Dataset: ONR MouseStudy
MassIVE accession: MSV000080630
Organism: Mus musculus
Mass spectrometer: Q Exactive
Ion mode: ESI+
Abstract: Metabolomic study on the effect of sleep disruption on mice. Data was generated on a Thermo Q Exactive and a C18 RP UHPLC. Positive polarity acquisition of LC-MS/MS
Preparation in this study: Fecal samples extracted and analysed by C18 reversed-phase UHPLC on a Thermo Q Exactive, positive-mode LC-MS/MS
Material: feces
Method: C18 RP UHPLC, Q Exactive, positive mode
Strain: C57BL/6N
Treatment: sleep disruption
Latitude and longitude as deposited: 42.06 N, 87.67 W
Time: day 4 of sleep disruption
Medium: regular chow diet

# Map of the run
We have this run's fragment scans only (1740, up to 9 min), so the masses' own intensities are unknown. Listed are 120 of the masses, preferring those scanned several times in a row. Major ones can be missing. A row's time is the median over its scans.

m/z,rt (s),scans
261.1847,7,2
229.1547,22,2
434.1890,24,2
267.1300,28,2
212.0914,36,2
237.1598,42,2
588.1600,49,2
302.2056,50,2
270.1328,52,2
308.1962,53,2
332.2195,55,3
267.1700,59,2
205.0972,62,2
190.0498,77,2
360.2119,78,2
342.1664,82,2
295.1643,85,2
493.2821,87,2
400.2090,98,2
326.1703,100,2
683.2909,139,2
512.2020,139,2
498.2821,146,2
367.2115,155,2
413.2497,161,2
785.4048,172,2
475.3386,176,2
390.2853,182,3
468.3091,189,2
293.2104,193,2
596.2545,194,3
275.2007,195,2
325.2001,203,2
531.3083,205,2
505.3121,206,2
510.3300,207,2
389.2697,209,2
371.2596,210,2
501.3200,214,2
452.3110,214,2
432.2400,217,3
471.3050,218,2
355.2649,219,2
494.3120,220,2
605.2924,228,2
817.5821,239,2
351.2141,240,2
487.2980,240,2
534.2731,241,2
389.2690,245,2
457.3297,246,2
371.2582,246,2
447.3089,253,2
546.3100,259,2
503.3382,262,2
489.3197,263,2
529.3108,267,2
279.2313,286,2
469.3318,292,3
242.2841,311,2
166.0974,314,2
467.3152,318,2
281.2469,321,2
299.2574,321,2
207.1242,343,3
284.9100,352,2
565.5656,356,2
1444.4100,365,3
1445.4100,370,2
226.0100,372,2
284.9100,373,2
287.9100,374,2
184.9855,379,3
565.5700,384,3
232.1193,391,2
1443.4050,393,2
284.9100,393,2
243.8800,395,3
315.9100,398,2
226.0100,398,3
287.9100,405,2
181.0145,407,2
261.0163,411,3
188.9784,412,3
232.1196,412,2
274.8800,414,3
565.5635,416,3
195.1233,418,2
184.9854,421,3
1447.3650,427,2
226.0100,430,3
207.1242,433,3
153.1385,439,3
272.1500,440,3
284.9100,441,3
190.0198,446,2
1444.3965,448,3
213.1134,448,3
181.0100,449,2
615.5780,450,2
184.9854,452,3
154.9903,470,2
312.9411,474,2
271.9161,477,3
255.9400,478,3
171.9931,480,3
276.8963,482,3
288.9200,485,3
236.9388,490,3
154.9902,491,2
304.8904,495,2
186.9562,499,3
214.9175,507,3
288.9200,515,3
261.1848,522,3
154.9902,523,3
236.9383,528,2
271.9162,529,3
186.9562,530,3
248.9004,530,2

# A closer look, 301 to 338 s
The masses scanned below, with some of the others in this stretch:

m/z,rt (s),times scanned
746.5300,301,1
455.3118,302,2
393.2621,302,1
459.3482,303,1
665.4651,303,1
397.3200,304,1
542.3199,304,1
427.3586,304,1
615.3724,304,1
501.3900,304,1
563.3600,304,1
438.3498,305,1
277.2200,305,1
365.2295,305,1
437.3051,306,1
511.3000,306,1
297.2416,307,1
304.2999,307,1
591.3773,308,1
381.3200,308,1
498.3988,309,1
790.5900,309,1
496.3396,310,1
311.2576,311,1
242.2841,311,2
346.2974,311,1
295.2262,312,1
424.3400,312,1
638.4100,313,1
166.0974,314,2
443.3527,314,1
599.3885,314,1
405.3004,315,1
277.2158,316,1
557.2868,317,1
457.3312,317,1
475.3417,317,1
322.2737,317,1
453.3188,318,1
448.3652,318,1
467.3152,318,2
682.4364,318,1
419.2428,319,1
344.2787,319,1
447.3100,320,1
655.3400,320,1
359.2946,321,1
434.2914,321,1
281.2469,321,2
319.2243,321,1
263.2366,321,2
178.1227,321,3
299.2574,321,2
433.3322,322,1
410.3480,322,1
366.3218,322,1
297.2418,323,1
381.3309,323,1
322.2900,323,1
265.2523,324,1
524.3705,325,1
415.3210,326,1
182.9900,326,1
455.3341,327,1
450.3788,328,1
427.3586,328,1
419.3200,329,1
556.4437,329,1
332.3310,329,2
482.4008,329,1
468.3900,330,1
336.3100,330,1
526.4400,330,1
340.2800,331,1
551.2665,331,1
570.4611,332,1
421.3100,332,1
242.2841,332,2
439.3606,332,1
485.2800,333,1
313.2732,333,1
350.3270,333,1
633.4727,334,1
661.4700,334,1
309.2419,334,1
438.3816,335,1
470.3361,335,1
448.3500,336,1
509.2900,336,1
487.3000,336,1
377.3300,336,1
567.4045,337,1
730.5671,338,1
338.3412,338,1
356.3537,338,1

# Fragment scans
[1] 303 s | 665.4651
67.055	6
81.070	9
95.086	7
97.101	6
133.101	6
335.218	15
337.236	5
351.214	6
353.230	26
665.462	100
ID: Ion formula probably C34H66NO11+. The selected precursor is its M+1 isotope peak. Confidence 0.54.

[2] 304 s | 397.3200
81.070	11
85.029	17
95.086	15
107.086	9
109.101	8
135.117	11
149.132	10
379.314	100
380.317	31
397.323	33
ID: Low-mass fragments fit 149.132 C11H17+, 135.117 C10H15+, 109.101 C8H13+, 107.086 C8H11+, 95.086 C7H11+, 85.029 C4H5O2+, 81.070 C6H9+. No confident formula. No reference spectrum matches.

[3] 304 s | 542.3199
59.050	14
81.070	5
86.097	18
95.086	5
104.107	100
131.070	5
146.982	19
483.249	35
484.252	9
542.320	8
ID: Ion C26H50NNaO7P+, likely [M+Na]+ of C26H50NO7P; structure open. Confidence 0.95. Class: Glycerophospholipids.
Peak formulas, by exact mass:
  542.320 = C26H50NNaO7P+ precursor
  483.249 = C23H41NaO7P+ (loss of C3H9N)
  146.982 = C2H5NaO4P+
  131.070 = C6H11O3+
  104.107 = C5H14NO+
  95.086 = C7H11+
  86.097 = C5H12N+
  81.070 = C6H9+
  59.050 = C3H7O+

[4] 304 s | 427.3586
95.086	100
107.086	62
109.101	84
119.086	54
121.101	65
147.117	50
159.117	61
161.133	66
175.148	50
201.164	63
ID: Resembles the [M+H-H2O]+ spectrum of 24(S)-hydroxycholesterol (CC(C)C(O)CCC(C)C1CCC2C3CC=C4CC(O)CCC4(C)C3CCC12C, m/z 385.3465); the precursor differs by +C2H2O. That gives C29H47O2+. The scaffold is a hypothesis.
Peak formulas, by exact mass:
  201.164 = C15H21+
  175.148 = C13H19+
  161.133 = C12H17+
  159.117 = C12H15+
  147.117 = C11H15+
  121.101 = C9H13+
  119.086 = C9H11+
  109.101 = C8H13+
  107.086 = C8H11+
  95.086 = C7H11+

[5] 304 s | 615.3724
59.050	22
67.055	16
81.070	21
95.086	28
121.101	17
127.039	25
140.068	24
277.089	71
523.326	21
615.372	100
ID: Low-mass fragments fit 127.039 C6H7O3+, 121.101 C9H13+, 95.086 C7H11+, 81.070 C6H9+, 67.055 C5H7+, 59.050 C3H7O+. No confident formula. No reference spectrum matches.

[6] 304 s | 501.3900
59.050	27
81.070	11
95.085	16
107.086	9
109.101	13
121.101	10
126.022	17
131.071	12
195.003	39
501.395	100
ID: Low-mass fragments fit 131.071 C6H11O3+, 121.101 C9H13+, 109.101 C8H13+, 107.086 C8H11+, 95.085 C7H11+, 81.070 C6H9+, 59.050 C3H7O+. No confident formula. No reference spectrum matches.

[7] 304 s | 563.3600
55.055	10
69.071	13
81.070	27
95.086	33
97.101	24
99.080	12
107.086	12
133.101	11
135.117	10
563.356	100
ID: Low-mass fragments fit 135.117 C10H15+, 133.101 C10H13+, 107.086 C8H11+, 97.101 C7H13+, 95.086 C7H11+, 81.070 C6H9+, 69.071 C5H9+, 55.055 C4H7+. No confident formula. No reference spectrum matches.

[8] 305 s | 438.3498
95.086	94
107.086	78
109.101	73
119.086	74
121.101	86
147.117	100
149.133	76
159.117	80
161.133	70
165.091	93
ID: Low-mass fragments fit 161.133 C12H17+, 159.117 C12H15+, 149.133 C11H17+, 147.117 C11H15+, 121.101 C9H13+, 119.086 C9H11+, 109.101 C8H13+, 107.086 C8H11+, 95.086 C7H11+. Tentative formulas, best first: C26H49NO2P+, score 0.08. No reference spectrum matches.

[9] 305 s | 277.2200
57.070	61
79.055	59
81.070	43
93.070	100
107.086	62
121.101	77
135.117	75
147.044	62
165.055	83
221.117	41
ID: Low-mass fragments fit 57.070 C4H9+. No confident formula. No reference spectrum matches.

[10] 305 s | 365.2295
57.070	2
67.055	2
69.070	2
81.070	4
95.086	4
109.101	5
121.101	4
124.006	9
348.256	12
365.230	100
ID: Ion formula probably C19H34NaO5+. This ion alone may not settle the call. Confidence 0.69.
Peak formulas, by exact mass:
  365.230 = C19H34NaO5+ precursor
  121.101 = C9H13+
  109.101 = C8H13+
  95.086 = C7H11+
  81.070 = C6H9+
  69.070 = C5H9+
  67.055 = C5H7+
  57.070 = C4H9+

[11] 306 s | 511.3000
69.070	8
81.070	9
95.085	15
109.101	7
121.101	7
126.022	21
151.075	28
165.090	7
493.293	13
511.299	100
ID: Tentative formulas, best first: C26H43N2O8+, score 0.67. Under C26H43N2O8+: peaks explained: 493.293 C26H41N2O7+, 165.090 C10H13O2+, 151.075 C9H11O2+, 121.101 C9H13+, 109.101 C8H13+, 95.085 C7H11+, 81.070 C6H9+, 69.070 C5H9+. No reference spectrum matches.

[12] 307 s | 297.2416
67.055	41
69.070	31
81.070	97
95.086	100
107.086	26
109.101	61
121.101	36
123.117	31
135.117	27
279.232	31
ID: A weak lead: FA 18:1;O2, C18H34O4, [M+H-H2O]+. Confidence 0.55.
Peak formulas, by exact mass:
  279.232 = C18H31O2+ (loss of H2O)
  135.117 = C10H15+
  123.117 = C9H15+
  121.101 = C9H13+
  109.101 = C8H13+
  107.086 = C8H11+
  95.086 = C7H11+
  81.070 = C6H9+
  69.070 = C5H9+
  67.055 = C5H7+

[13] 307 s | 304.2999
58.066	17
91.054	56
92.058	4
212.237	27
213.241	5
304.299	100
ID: The ion is C21H38N+. Confidence 1.00. Class: Benzene and substituted derivatives.
Peak formulas, by exact mass:
  304.299 = C21H38N+ precursor
  212.237 = C14H30N+ (loss of C7H8)
  91.054 = C7H7+
  58.066 = C3H8N+

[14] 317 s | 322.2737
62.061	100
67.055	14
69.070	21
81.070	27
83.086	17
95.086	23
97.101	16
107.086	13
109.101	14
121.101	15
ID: [M+H]+ of NAE 18:3, C20H35NO2 (rule-based lipid annotation).
Peak formulas, by exact mass:
  121.101 = C9H13+
  109.101 = C8H13+
  107.086 = C8H11+
  97.101 = C7H13+
  95.086 = C7H11+
  83.086 = C6H11+
  81.070 = C6H9+
  69.070 = C5H9+
  67.055 = C5H7+
  62.061 = C2H8NO+

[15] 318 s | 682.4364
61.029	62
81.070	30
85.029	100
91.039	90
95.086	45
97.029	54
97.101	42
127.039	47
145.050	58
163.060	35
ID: Ion C33H64NO13+, likely [M+NH4]+ of C33H60O13; structure open. Confidence 0.91.
Peak formulas, by exact mass:
  163.060 = C6H11O5+
  145.050 = C6H9O4+
  127.039 = C6H7O3+
  97.101 = C7H13+
  97.029 = C5H5O2+
  95.086 = C7H11+
  91.039 = C3H7O3+
  85.029 = C4H5O2+
  81.070 = C6H9+
  61.029 = C2H5O2+

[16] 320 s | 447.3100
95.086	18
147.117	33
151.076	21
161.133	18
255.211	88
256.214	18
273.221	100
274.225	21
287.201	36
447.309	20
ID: The ion is C27H43O5+. Confidence 1.00.
Peak formulas, by exact mass:
  447.309 = C27H43O5+ precursor
  287.201 = C19H27O2+
  273.221 = C19H29O+
  255.211 = C19H27+
  161.133 = C12H17+
  151.076 = C9H11O2+
  147.117 = C11H15+
  95.086 = C7H11+

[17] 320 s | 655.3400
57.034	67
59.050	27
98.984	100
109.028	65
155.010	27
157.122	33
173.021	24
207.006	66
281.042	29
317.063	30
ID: A weak lead: PI 21:1, C30H55O13P, [M+H]+. Confidence 0.54.
Peak formulas, by exact mass:
  317.063 = C9H18O10P+
  281.042 = C9H14O8P+
  207.006 = C6H8O6P+
  173.021 = C3H10O6P+
  157.122 = C9H17O2+
  155.010 = C3H8O5P+
  109.028 = C6H5O2+
  98.984 = H4O4P+
  59.050 = C3H7O+
  57.034 = C3H5O+

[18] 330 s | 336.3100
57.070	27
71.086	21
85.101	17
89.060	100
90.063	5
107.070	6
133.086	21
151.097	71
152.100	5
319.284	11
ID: [M+NH4]+ of C18H38O4; probably Triethylene Glycol Monododecyl Ether, CCCCCCCCCCCCOCCOCCOCCO or a near isomer. Confidence 0.79. Class: Organooxygen compounds.
Peak formulas, by exact mass:
  319.284 = C18H39O4+ (loss of NH3)
  151.097 = C6H15O4+
  107.070 = C4H11O3+
  85.101 = C6H13+
  71.086 = C5H11+
  57.070 = C4H9+

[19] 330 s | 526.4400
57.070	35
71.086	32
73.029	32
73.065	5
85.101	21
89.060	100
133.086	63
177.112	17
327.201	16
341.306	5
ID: Low-mass fragments fit 133.086 C6H13O3+, 89.060 C4H9O2+, 85.101 C6H13+, 73.065 C4H9O+, 73.029 C3H5O2+, 71.086 C5H11+, 57.070 C4H9+. Possible markers: 133.086 (polyethylene glycol unit), 89.060 (polyethylene glycol unit). No confident formula. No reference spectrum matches.

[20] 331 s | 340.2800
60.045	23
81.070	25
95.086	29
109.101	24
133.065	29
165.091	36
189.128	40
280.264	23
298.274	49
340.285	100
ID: Low-mass fragments fit 109.101 C8H13+, 95.086 C7H11+, 81.070 C6H9+, 60.045 C2H6NO+. No confident formula. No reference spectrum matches.

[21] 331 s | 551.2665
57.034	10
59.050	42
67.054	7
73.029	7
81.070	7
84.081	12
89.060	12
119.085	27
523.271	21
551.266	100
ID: Precursor loses CO to 523.271. Low-mass fragments fit 119.085 C9H11+, 89.060 C4H9O2+, 84.081 C5H10N+, 81.070 C6H9+, 73.029 C3H5O2+, 67.054 C5H7+, 59.050 C3H7O+, 57.034 C3H5O+. Possible markers: 89.060 (polyethylene glycol unit), 84.081 (lysine or pipecolate immonium). No confident formula. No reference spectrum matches.

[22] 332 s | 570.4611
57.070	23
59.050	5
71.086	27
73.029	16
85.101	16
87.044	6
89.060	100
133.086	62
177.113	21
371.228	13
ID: Tentatively CCCCCCCCCCCCCOCCOCCOCCOCCOCCOCCOCCOCCO or a related isomer (C29H60O9, [M+NH4]+). Confidence 0.54. Class: Organooxygen compounds.
Peak formulas, by exact mass:
  371.228 = C16H35O9+
  177.113 = C8H17O4+
  133.086 = C6H13O3+
  89.060 = C4H9O2+
  87.044 = C4H7O2+
  85.101 = C6H13+
  73.029 = C3H5O2+
  71.086 = C5H11+
  59.050 = C3H7O+
  57.070 = C4H9+

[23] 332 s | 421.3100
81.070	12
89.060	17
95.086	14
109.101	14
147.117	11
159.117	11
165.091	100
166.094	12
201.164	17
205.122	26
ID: Ion formula probably C29H41O2+. Confidence 0.57.
Structure candidates for C29H40O2 [M+H]+, most likely first:
  CC(C)=CCCC(C)=CC=CC(C)=CC=CC1(C)CCc2c(C)c(O)c(C)c(C)c2O1 (13%)
  not listed (87%)
Peak formulas, by exact mass:
  205.122 = C13H17O2+
  201.164 = C15H21+
  165.091 = C10H13O2+
  159.117 = C12H15+
  147.117 = C11H15+
  109.101 = C8H13+
  95.086 = C7H11+
  81.070 = C6H9+

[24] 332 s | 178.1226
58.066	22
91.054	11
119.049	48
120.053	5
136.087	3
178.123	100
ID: The ion is C11H16NO+. This scan alone may not settle the call. Confidence 0.98.
Structure candidates for C11H16NO [M]+, most likely first:
  (2-formylphenyl)methyl-trimethylazanium, C[N+](C)(C)Cc1ccccc1C=O (7%)
  (3-formylphenyl)methyl-trimethylazanium, C[N+](C)(C)Cc1cccc(C=O)c1 (4%)
  not listed (89%)
Peak formulas, by exact mass:
  178.123 = C11H16NO+ precursor
  119.049 = C8H7O+ (loss of C3H9N)
  91.054 = C7H7+ (loss of C4H9NO)
  58.066 = C3H8N+

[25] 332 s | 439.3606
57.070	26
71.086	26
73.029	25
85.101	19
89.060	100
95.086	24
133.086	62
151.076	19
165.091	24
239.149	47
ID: Low-mass fragments fit 133.086 C6H13O3+, 95.086 C7H11+, 89.060 C4H9O2+, 85.101 C6H13+, 73.029 C3H5O2+, 71.086 C5H11+, 57.070 C4H9+. Possible markers: 133.086 (polyethylene glycol unit), 89.060 (polyethylene glycol unit). No confident formula. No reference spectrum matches.

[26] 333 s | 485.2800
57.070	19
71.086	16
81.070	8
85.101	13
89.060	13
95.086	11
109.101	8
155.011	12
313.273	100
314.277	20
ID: Low-mass fragments fit 109.101 C8H13+, 95.086 C7H11+, 89.060 C4H9O2+, 85.101 C6H13+, 81.070 C6H9+, 71.086 C5H11+, 57.070 C4H9+. No confident formula. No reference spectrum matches.

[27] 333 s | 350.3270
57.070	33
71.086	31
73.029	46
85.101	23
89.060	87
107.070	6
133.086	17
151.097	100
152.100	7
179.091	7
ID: Tentatively 2-[2-(2-tridecoxyethoxy)ethoxy]ethanol, CCCCCCCCCCCCCOCCOCCOCCO or a related isomer (C19H40O4, [M+NH4]+). Confidence 0.58. Class: Organooxygen compounds.
Peak formulas, by exact mass:
  151.097 = C6H15O4+
  107.070 = C4H11O3+
  85.101 = C6H13+
  73.029 = C3H5O2+
  71.086 = C5H11+
  57.070 = C4H9+

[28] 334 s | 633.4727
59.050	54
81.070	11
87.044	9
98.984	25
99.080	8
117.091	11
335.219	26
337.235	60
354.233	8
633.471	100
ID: Ion formula probably C36H66NaO7+. This scan alone may not settle the call. Confidence 0.78.
Peak formulas, by exact mass:
  633.471 = C36H66NaO7+ precursor
  337.235 = C18H34NaO4+
  335.219 = C18H32NaO4+
  117.091 = C6H13O2+
  99.080 = C6H11O+
  87.044 = C4H7O2+
  81.070 = C6H9+
  59.050 = C3H7O+

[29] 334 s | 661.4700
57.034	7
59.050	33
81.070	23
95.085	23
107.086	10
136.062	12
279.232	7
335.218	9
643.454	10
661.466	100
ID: Low-mass fragments fit 107.086 C8H11+, 95.085 C7H11+, 81.070 C6H9+, 59.050 C3H7O+, 57.034 C3H5O+. Tentative formulas, best first: C39H65O8+, score 0.12. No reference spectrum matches.

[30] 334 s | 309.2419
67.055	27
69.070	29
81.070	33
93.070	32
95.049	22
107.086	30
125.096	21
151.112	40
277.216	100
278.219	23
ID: Probably FA 18:3;O methyl ester, C19H32O3, as [M+H]+. Confidence 0.75.
Peak formulas, by exact mass:
  277.216 = C18H29O2+ (loss of CH4O)
  151.112 = C10H15O+
  125.096 = C8H13O+
  107.086 = C8H11+
  95.049 = C6H7O+
  93.070 = C7H9+
  81.070 = C6H9+
  69.070 = C5H9+
  67.055 = C5H7+

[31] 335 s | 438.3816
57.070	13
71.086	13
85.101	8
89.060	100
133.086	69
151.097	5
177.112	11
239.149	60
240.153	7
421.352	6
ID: Ion C23H52NO6+, likely [M+NH4]+ of C23H48O6; structure open. Confidence 0.87. Class: Organooxygen compounds.
Structure candidates for C23H48O6 [M+NH4]+, most likely first:
  2-[2-[2-[2-(2-tridecoxyethoxy)ethoxy]ethoxy]ethoxy]ethanol, CCCCCCCCCCCCCOCCOCCOCCOCCOCCO (20%)
  CCCCCCCCCCCC(C)OCCOCCOCCOCCOCCO (in silico) (11%)
  not listed (69%)
Peak formulas, by exact mass:
  421.352 = C23H49O6+ (loss of NH3)
  239.149 = C10H23O6+
  151.097 = C6H15O4+
  85.101 = C6H13+
  71.086 = C5H11+
  57.070 = C4H9+

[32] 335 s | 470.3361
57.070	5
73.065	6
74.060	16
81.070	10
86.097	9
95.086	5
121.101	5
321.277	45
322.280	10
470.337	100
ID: Low-mass fragments fit 121.101 C9H13+, 95.086 C7H11+, 86.097 C5H12N+, 81.070 C6H9+, 74.060 C3H8NO+, 73.065 C4H9O+, 57.070 C4H9+. Possible markers: 86.097 (leucine or isoleucine immonium). No confident formula. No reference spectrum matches.

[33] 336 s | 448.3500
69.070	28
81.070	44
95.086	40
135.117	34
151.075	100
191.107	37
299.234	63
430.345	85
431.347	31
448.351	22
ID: Ion formula probably C28H47O4+. The selected precursor is its M+1 isotope peak. Confidence 0.53.

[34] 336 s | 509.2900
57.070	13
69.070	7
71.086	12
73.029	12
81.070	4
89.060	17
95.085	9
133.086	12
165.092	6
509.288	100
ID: Low-mass fragments fit 133.086 C6H13O3+, 95.085 C7H11+, 89.060 C4H9O2+, 81.070 C6H9+, 73.029 C3H5O2+, 71.086 C5H11+, 69.070 C5H9+, 57.070 C4H9+. Possible markers: 133.086 (polyethylene glycol unit), 89.060 (polyethylene glycol unit). No confident formula. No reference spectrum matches.

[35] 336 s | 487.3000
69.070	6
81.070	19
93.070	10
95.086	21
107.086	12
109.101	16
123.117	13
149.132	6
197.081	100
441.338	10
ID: Low-mass fragments fit 149.132 C11H17+, 123.117 C9H15+, 109.101 C8H13+, 107.086 C8H11+, 95.086 C7H11+, 93.070 C7H9+, 81.070 C6H9+, 69.070 C5H9+. Tentative formulas, best first: C24H43N2O8+, score 0.12. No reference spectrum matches.

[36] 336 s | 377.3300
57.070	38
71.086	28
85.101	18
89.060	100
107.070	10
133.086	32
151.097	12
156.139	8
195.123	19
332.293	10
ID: Low-mass fragments fit 156.139 C9H18NO+, 133.086 C6H13O3+, 107.070 C4H11O3+, 89.060 C4H9O2+, 85.101 C6H13+, 71.086 C5H11+, 57.070 C4H9+. Possible markers: 133.086 (polyethylene glycol unit), 89.060 (polyethylene glycol unit). No confident formula. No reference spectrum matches.

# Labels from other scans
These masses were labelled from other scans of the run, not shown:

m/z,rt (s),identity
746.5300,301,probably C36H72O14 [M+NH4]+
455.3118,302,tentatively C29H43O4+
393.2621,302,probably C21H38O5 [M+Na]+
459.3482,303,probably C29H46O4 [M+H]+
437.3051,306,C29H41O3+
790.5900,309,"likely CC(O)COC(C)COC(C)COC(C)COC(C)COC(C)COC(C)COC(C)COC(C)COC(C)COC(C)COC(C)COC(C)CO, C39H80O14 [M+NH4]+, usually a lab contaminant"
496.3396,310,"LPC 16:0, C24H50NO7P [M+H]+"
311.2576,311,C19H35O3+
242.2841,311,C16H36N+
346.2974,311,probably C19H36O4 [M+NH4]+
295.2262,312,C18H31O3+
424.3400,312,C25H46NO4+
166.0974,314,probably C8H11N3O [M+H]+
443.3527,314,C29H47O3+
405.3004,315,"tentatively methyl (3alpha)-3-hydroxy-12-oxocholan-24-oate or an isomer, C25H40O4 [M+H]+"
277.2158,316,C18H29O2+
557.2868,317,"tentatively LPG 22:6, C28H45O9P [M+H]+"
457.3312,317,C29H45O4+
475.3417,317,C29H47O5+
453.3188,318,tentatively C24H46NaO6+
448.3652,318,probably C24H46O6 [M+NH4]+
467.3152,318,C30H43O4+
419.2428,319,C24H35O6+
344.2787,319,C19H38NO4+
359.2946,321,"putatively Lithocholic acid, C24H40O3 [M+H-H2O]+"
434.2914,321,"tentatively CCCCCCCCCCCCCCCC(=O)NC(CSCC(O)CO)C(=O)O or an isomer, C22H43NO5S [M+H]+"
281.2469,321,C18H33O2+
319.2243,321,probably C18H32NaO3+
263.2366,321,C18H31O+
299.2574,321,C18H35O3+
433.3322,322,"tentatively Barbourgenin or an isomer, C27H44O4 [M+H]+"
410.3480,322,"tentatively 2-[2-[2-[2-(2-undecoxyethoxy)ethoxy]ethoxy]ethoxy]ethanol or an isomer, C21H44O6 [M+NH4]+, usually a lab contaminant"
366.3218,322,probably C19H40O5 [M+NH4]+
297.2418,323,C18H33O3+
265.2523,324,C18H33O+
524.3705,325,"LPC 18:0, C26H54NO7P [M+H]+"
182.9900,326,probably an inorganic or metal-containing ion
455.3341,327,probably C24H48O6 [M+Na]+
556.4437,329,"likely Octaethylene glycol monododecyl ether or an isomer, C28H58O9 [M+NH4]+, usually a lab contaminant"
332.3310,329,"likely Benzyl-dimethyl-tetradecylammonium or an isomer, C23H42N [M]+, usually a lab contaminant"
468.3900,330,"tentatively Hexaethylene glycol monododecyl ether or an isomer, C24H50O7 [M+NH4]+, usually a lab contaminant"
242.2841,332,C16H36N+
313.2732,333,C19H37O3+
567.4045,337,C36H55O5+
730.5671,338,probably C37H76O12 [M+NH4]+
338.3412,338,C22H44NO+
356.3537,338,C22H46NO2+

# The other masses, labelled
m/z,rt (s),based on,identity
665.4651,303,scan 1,perhaps an isotope peak of C34H66NO11+
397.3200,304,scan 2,not assigned
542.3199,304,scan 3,probably C26H50NO7P [M+Na]+
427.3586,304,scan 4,C29H47O2+
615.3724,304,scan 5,not assigned
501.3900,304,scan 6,not assigned
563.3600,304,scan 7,not assigned
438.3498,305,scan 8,not assigned
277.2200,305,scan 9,not assigned
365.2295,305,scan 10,tentatively C19H34NaO5+
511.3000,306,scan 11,not assigned
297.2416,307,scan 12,"tentatively FA 18:1;O2, C18H34O4 [M+H-H2O]+"
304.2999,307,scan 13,C21H38N+
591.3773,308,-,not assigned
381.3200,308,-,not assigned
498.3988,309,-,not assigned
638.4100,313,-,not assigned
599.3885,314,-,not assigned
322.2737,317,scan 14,"NAE 18:3, C20H35NO2 [M+H]+"
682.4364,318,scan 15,probably C33H60O13 [M+NH4]+
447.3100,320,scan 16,C27H43O5+
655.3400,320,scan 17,"tentatively PI 21:1, C30H55O13P [M+H]+"
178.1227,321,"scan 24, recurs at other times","probably C11H16NO+ (perhaps background, or a peak's tail)"
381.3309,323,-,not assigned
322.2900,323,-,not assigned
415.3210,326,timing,probably [M+H-H2O]+ of the molecule that gives 433.3322 (tentatively Barbourgenin or an isomer)
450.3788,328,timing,probably [M+NH4]+ of the molecule that gives 455.3341 (C24H48O6)
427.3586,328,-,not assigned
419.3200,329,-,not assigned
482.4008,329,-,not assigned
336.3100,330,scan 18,"likely Triethylene Glycol Monododecyl Ether or an isomer, C18H38O4 [M+NH4]+, usually a lab contaminant"
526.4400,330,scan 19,not assigned
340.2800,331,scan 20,not assigned
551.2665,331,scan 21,not assigned
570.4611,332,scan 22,"tentatively CCCCCCCCCCCCCOCCOCCOCCOCCOCCOCCOCCOCCO or an isomer, C29H60O9 [M+NH4]+, usually a lab contaminant"
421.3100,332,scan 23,tentatively C29H41O2+
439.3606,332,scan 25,not assigned
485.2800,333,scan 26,not assigned
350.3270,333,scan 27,"tentatively 2-[2-(2-tridecoxyethoxy)ethoxy]ethanol or an isomer, C19H40O4 [M+NH4]+, usually a lab contaminant"
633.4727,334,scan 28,tentatively C36H66NaO7+
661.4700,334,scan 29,not assigned
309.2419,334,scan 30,"likely FA 18:3;O methyl ester, C19H32O3 [M+H]+"
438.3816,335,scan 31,probably C23H48O6 [M+NH4]+
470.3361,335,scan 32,not assigned
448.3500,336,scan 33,perhaps an isotope peak of C28H47O4+
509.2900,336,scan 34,not assigned
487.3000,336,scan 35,not assigned
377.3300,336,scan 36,not assigned

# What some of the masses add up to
- At 322 s, 2 masses probably come from one molecule, tentatively Barbourgenin or an isomer (C27H44O4): 433.3322 [M+H]+ and 415.3210 [M+H-H2O]+.
- At 327 s, 2 masses probably come from one molecule, C24H48O6: 455.3341 [M+Na]+ and 450.3788 [M+NH4]+.